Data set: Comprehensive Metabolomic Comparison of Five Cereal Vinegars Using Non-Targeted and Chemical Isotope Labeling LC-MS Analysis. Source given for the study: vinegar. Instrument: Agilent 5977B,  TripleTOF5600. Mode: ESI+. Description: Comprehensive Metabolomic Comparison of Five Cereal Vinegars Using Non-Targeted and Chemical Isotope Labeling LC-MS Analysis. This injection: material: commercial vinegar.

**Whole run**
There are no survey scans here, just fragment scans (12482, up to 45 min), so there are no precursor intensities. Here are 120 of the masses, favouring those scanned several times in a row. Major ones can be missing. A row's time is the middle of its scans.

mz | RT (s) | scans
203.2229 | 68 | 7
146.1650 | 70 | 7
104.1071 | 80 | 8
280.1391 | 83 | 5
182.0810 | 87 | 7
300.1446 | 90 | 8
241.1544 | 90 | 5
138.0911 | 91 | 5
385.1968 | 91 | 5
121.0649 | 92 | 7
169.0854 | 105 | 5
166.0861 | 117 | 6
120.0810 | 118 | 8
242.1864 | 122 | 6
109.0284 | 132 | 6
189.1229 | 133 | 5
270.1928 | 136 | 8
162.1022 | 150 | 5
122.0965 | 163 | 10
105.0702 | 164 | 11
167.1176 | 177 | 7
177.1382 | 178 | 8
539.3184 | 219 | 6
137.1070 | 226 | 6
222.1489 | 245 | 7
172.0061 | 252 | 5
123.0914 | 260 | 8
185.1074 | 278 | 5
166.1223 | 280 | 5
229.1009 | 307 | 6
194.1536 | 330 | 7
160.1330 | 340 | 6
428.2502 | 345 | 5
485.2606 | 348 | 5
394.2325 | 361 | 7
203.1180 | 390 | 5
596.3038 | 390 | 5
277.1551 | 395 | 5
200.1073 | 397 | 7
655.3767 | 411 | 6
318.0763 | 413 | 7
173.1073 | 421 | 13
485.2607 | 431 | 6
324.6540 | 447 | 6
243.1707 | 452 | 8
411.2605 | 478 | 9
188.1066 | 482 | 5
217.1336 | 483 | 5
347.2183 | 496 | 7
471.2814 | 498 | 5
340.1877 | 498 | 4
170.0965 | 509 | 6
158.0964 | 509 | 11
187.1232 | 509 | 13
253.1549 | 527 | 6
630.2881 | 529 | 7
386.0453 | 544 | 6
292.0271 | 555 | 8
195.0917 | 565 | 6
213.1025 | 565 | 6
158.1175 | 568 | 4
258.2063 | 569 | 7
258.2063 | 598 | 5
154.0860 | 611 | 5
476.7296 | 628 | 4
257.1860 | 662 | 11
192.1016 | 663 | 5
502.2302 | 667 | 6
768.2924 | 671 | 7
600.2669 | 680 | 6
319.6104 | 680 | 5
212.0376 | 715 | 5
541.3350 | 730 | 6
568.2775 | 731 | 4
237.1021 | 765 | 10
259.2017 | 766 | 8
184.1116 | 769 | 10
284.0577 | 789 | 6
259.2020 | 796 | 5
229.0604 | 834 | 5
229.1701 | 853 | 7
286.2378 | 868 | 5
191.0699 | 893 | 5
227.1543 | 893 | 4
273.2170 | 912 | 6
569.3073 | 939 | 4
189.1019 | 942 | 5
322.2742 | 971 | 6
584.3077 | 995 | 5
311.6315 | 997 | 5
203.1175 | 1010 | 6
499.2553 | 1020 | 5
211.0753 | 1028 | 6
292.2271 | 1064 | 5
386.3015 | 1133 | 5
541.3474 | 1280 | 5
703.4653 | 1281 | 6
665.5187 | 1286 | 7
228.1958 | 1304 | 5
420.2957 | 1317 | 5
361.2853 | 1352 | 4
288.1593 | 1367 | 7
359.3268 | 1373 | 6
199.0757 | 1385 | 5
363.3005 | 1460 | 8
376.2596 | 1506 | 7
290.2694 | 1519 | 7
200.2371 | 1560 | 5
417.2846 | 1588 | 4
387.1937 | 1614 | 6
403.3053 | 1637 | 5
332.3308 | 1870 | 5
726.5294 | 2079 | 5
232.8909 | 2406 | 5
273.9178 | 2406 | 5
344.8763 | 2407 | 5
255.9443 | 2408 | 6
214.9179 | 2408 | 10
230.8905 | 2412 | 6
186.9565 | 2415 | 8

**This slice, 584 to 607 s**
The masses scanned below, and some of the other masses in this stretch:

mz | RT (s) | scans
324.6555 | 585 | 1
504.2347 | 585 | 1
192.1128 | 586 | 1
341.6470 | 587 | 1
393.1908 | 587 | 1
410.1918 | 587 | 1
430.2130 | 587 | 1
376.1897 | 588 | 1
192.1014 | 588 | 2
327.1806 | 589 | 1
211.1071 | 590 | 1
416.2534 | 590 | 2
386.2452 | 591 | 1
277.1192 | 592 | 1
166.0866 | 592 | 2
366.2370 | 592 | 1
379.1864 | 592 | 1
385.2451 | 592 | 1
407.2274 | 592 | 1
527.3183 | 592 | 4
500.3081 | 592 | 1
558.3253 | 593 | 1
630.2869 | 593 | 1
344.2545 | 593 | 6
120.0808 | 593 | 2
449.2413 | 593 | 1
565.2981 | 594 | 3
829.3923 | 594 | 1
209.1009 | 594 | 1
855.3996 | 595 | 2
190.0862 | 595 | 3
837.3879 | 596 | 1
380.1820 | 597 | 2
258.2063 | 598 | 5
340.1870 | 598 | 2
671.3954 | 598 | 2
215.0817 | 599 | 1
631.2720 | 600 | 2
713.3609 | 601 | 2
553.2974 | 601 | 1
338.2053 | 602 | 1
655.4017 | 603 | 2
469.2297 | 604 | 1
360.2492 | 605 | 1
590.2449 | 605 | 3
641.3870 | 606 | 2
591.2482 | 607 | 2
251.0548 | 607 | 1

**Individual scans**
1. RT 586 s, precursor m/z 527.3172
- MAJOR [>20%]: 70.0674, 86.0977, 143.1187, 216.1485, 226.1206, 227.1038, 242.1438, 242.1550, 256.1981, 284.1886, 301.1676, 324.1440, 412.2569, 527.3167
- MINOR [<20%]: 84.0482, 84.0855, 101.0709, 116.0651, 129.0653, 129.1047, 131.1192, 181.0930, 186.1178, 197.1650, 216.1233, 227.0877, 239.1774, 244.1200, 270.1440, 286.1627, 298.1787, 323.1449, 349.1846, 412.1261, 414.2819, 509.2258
Likely formula C24H42N6O7 ([M+H]+, ion C24H43N6O7+). Confidence 0.91. Likely class: Carboxylic acids and derivatives. A better scan would help confirm this.
Peaks:
  86.0977 = C5H12N+
  101.0709 = C4H9N2O+
  131.1192 = C6H15N2O+
  143.1187 = C7H15N2O+
  181.0930 = C4H13N4O4+
  197.1650 = C11H21N2O+
  216.1233 = C10H18NO4+
  239.1774 = C13H23N2O2+
  242.1438 = C15H18N2O+•
  242.1550 = C16H20NO+
  284.1886 = C16H22N5+
  286.1627 = C9H24N3O7+
  324.1440 = C16H22NO6+
  349.1846 = C12H25N6O6+
  412.2569 = C19H34N5O5+
  527.3167 = precursor

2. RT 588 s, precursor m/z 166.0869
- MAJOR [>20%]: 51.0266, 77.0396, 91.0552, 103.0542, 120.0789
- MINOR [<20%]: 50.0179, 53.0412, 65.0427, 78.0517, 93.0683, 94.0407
Phenylalanine, C9H11NO2, [M+H]+, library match (level 2). SMILES NC(Cc1ccccc1)C(=O)O. (Carboxylic acids and derivatives).
Peaks:
  77.0396 = C6H5+ phenyl
  91.0552 = C7H7+ benzyl/tropylium
  103.0542 = C8H7+ loss of CH5NO2

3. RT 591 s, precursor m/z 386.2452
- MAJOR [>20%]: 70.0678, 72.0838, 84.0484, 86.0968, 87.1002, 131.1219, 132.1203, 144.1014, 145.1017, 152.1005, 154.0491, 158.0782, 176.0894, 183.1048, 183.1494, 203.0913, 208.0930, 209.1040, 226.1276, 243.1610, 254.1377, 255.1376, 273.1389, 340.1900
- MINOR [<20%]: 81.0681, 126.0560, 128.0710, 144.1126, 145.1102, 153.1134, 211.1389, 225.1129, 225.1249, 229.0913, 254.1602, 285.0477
Likely formula C18H32N4O5 ([M+H]+, ion C18H33N4O5+). The selected precursor is its M+1 isotope peak. Confidence 0.74.

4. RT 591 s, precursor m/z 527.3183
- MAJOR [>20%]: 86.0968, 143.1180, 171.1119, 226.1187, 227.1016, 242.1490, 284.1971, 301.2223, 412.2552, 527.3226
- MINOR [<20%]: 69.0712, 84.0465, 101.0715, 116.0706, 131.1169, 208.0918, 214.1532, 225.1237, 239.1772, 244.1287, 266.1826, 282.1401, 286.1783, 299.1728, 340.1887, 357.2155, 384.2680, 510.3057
Likely formula C24H42N6O7 ([M+H]+, ion C24H43N6O7+). Confidence 1.00. Likely class: Carboxylic acids and derivatives.
Peaks:
  69.0712 = C5H9+
  86.0968 = C5H12N+
  101.0715 = C4H9N2O+
  116.0706 = C5H10NO2+
  143.1180 = C7H15N2O+
  225.1237 = C11H17N2O3+
  226.1187 = C10H16N3O3+
  239.1772 = C13H23N2O2+
  266.1826 = C9H24N5O4+
  282.1401 = C8H20N5O6+
  284.1971 = C14H26N3O3+
  299.1728 = C13H23N4O4+
  301.2223 = C14H29N4O3+
  340.1887 = C16H26N3O5+
  357.2155 = C16H29N4O5+
  384.2680 = C23H34N3O2+
  412.2552 = C19H34N5O5+
  527.3226 = precursor

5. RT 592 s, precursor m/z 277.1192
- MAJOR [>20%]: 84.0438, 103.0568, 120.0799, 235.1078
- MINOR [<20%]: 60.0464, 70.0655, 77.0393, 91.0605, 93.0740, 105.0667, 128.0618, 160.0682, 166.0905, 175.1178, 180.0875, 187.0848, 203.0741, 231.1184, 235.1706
Likely formula C14H16N2O4 ([M+H]+, ion C14H17N2O4+).

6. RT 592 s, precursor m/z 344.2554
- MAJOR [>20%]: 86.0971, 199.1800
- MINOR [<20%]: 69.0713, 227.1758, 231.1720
Likely formula C17H33N3O4 ([M+H]+, ion C17H34N3O4+). Confidence 1.00.
Possible structures for C17H33N3O4 [M+H]+ (probability):
  Ile-Ile-Val, CCC(C)C(N)C(=O)NC(C(=O)NC(C(=O)O)C(C)C)C(C)CC, p=18%
  Leu-Ile-Val, CCC(C)C(NC(=O)C(N)CC(C)C)C(=O)NC(C(=O)O)C(C)C, p=7%
  Ile-Leu-Val, CCC(C)C(N)C(=O)NC(CC(C)C)C(=O)NC(C(=O)O)C(C)C, p=7%
  Leu-Leu-Val, CC(C)CC(N)C(=O)NC(CC(C)C)C(=O)NC(C(=O)O)C(C)C, p=5%
  other, p=63%
Peaks:
  86.0971 = C5H12N+
  199.1800 = C11H23N2O+
  227.1758 = C12H23N2O2+
  231.1720 = C11H23N2O3+

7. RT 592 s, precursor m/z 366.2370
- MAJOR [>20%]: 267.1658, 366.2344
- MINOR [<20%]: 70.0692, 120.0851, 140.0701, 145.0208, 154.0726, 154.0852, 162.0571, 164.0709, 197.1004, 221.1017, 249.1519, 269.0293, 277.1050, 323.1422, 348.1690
Composition C17H33N3NaO4+; not identified further. A better scan would help confirm this.

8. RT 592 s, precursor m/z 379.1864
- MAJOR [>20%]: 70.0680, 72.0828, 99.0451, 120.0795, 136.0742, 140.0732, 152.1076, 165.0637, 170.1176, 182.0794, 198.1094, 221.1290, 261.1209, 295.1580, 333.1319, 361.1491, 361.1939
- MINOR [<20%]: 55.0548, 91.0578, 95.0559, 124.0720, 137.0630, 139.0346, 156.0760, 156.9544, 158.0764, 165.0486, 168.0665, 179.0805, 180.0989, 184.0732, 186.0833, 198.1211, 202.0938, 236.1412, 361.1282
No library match. No formula scored well. By mass alone: 99.0451 C5H7O2+, 55.0548 C4H7+.

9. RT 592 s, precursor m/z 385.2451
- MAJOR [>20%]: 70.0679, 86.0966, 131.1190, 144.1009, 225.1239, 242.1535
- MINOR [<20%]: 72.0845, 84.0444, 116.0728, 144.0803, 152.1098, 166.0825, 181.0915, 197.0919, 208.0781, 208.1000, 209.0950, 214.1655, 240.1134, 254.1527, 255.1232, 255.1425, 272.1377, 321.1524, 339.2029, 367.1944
Likely formula C18H32N4O5 ([M+H]+, ion C18H33N4O5+). Confidence 0.96. Likely class: Carboxylic acids and derivatives.
Peaks:
  84.0444 = C4H6NO+
  86.0966 = C5H12N+
  131.1190 = C6H15N2O+
  144.0803 = C10H10N+
  166.0825 = C4H12N3O4+
  197.0919 = C9H13N2O3+
  208.1000 = C14H12N2+•
  225.1239 = C11H17N2O3+
  242.1535 = C16H20NO+
  255.1232 = C13H19O5+
  339.2029 = C16H27N4O4+ loss of C2H6O

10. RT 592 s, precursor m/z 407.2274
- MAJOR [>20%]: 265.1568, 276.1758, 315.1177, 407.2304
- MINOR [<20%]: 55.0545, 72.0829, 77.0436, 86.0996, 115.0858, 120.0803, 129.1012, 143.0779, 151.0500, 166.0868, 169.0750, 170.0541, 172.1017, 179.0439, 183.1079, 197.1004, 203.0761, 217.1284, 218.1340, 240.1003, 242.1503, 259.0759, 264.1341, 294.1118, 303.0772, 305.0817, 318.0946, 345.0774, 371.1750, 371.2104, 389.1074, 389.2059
Composition C18H32N4NaO5+; not identified further. This ion alone may not settle the call.

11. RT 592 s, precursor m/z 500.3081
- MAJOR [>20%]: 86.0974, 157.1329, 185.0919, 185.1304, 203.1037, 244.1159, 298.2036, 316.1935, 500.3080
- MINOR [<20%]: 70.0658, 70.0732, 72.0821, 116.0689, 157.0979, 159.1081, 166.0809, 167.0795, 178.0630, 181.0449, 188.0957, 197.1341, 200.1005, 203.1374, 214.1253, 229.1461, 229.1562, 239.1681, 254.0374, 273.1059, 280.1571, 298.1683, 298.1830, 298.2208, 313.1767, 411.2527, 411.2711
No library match. No formula scored well. By mass alone: 86.0974 C5H12N+, 70.0658 C4H8N+.

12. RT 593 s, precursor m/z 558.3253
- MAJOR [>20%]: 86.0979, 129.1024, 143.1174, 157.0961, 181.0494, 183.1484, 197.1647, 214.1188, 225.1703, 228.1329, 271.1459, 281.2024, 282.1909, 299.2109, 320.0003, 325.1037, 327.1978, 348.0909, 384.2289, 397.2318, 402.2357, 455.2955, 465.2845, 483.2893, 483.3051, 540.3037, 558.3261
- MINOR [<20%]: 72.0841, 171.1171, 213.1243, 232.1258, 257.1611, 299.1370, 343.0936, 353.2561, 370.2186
Best ion formula, uncertain: C24H44N7O8+. This ion alone may not settle the call. Confidence 0.79.
Peaks:
  129.1024 = C6H13N2O+
  143.1174 = C7H15N2O+
  171.1171 = C13H15+
  181.0494 = C9H9O4+
  197.1647 = C11H21N2O+
  213.1243 = C10H17N2O3+
  214.1188 = C9H16N3O3+
  228.1329 = C8H16N6O2+•
  232.1258 = C18H16+•
  257.1611 = C11H21N4O3+
  271.1459 = C16H19N2O2+
  281.2024 = C19H25N2+
  299.1370 = C12H19N4O5+
  325.1037 = C14H17N2O7+
  348.0909 = C9H14N7O8+
  384.2289 = C22H30N3O3+
  402.2357 = C17H32N5O6+
  465.2845 = C22H37N6O5+ loss of C2H7NO3
  558.3261 = precursor

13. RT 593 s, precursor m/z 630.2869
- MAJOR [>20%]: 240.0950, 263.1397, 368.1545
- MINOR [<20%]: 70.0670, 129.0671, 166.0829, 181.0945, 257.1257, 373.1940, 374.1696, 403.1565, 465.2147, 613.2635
Likely formula C29H39N7O9 ([M+H]+, ion C29H40N7O9+). A better scan would help confirm this. Confidence 0.76.
Possible structures for C29H39N7O9 [M+H]+ (probability):
  NC(=O)CCC(NC(=O)C1CCC(=O)N1)C(=O)NC(CCC(N)=O)C(=O)NC(Cc1ccccc1)C(=O)N1CCCC1C(=O)O (in silico), p=15%
  other, p=85%
Peaks:
  129.0671 = C5H9N2O2+
  181.0945 = C4H13N4O4+
  240.0950 = C5H14N5O6+
  263.1397 = C14H19N2O3+
  368.1545 = C10H22N7O8+
  613.2635 = C29H37N6O9+ loss of NH3

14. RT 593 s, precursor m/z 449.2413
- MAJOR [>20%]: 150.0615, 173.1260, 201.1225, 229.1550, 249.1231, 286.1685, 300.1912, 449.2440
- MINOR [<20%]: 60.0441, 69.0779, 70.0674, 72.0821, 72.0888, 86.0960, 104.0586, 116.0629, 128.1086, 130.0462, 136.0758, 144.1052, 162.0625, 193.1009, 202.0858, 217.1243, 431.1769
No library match. No formula scored well. By mass alone: 86.0960 C5H12N+, 72.0821 C4H10N+, 60.0441 C2H6NO+.

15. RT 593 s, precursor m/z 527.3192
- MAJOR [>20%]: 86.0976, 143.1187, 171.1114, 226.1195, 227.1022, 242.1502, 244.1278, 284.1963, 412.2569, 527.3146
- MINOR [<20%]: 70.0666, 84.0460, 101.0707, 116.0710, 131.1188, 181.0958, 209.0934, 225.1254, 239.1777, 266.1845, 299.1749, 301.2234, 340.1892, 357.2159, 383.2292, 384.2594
Likely formula C24H42N6O7 ([M+H]+, ion C24H43N6O7+). Confidence 1.00. Likely class: Carboxylic acids and derivatives.
Peaks:
  86.0976 = C5H12N+
  101.0707 = C4H9N2O+
  116.0710 = C5H10NO2+
  131.1188 = C6H15N2O+
  143.1187 = C7H15N2O+
  209.0934 = C10H13N2O3+
  225.1254 = C11H17N2O3+
  226.1195 = C10H16N3O3+
  239.1777 = C13H23N2O2+
  242.1502 = C11H20N3O3+
  244.1278 = C8H16N6O3+•
  301.2234 = C14H29N4O3+
  383.2292 = C18H31N4O5+
  412.2569 = C19H34N5O5+
  527.3146 = precursor

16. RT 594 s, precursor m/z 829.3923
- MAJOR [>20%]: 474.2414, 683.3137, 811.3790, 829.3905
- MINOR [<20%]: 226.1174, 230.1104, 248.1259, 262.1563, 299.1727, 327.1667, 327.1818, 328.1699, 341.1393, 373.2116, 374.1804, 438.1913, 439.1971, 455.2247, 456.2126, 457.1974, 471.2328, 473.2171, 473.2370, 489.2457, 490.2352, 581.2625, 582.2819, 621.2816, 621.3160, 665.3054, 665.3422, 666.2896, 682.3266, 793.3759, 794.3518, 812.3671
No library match. No formula scored well. Precursor loses NH3 to 812.3671, 2 H2O to 793.3759.

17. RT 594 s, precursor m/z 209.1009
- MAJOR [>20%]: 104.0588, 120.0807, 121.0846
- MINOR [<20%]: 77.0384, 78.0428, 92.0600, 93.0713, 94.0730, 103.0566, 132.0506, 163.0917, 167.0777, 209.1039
Best ion formula, uncertain: C11H14NO3+. The selected precursor is its M+1 isotope peak.

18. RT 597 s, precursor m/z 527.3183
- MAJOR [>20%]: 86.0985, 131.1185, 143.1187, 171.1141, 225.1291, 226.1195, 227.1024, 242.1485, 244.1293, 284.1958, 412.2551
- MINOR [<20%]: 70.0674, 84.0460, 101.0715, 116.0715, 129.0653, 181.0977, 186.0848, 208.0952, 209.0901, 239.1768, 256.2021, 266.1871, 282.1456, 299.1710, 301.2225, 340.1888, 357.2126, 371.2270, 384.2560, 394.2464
Likely formula C24H42N6O7 ([M+H]+, ion C24H43N6O7+). Confidence 1.00. Likely class: Carboxylic acids and derivatives.
Peaks:
  101.0715 = C4H9N2O+
  116.0715 = C5H10NO2+
  129.0653 = C5H9N2O2+
  131.1185 = C6H15N2O+
  143.1187 = C7H15N2O+
  171.1141 = C8H15N2O2+
  181.0977 = C9H13N2O2+
  225.1291 = C16H17O+
  226.1195 = C10H16N3O3+
  227.1024 = C10H15N2O4+
  239.1768 = C13H23N2O2+
  242.1485 = C9H18N6O2+•
  244.1293 = C10H18N3O4+
  256.2021 = C13H26N3O2+
  266.1871 = C14H24N3O2+
  282.1456 = C13H20N3O4+
  299.1710 = C13H23N4O4+
  301.2225 = C14H29N4O3+
  340.1888 = C16H26N3O5+
  371.2270 = C12H31N6O7+
  394.2464 = C19H32N5O4+
  412.2551 = C19H34N5O5+

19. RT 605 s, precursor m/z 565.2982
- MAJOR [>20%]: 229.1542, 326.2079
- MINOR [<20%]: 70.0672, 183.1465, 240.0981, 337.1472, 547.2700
Likely formula C24H42N6O8 ([M+Na]+, ion C24H42N6NaO8+). Confidence 0.88. Likely class: Polypeptides. This ion alone may not settle the call.
Peaks:
  183.1465 = C8H20N2NaO+
  240.0981 = C10H14N3O4+

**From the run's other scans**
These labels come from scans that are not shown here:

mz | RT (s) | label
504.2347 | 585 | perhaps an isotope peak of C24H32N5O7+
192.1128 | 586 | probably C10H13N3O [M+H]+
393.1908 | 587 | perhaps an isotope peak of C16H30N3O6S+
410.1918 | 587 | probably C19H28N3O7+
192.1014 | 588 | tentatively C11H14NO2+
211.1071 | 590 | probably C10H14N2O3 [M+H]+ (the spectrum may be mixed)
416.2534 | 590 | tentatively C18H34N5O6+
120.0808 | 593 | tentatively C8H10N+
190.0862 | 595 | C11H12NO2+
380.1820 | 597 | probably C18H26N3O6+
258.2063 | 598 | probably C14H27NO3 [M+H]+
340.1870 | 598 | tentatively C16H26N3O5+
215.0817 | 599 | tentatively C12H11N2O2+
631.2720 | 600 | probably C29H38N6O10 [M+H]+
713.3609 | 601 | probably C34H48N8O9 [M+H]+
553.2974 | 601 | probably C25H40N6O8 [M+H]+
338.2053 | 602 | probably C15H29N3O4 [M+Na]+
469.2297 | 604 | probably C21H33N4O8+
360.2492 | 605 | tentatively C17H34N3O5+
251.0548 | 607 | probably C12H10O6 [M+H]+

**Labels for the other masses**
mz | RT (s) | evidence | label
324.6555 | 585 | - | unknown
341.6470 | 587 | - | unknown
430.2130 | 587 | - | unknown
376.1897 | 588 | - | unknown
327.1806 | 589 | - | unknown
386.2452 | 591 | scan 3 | perhaps an isotope peak of C18H33N4O5+
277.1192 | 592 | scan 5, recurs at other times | probably C14H16N2O4 [M+H]+ (perhaps background, or a peak's tail)
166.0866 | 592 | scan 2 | putatively Phenylalanine, C9H11NO2 [M+H]+
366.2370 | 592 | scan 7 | probably C17H33N3NaO4+
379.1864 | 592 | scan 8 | unknown
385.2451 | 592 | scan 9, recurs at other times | probably C18H32N4O5 [M+H]+ (perhaps background, or a peak's tail)
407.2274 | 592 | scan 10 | probably C18H32N4NaO5+
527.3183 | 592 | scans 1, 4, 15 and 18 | probably C24H42N6O7 [M+H]+
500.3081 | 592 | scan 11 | unknown
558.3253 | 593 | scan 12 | tentatively C24H44N7O8+
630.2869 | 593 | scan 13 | probably C29H39N7O9 [M+H]+
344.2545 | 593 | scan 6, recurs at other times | probably C17H33N3O4 [M+H]+ (perhaps background, or a peak's tail)
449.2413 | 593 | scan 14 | unknown
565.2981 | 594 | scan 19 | probably C24H42N6O8 [M+Na]+
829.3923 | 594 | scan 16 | unknown
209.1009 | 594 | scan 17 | perhaps an isotope peak of C11H14NO3+
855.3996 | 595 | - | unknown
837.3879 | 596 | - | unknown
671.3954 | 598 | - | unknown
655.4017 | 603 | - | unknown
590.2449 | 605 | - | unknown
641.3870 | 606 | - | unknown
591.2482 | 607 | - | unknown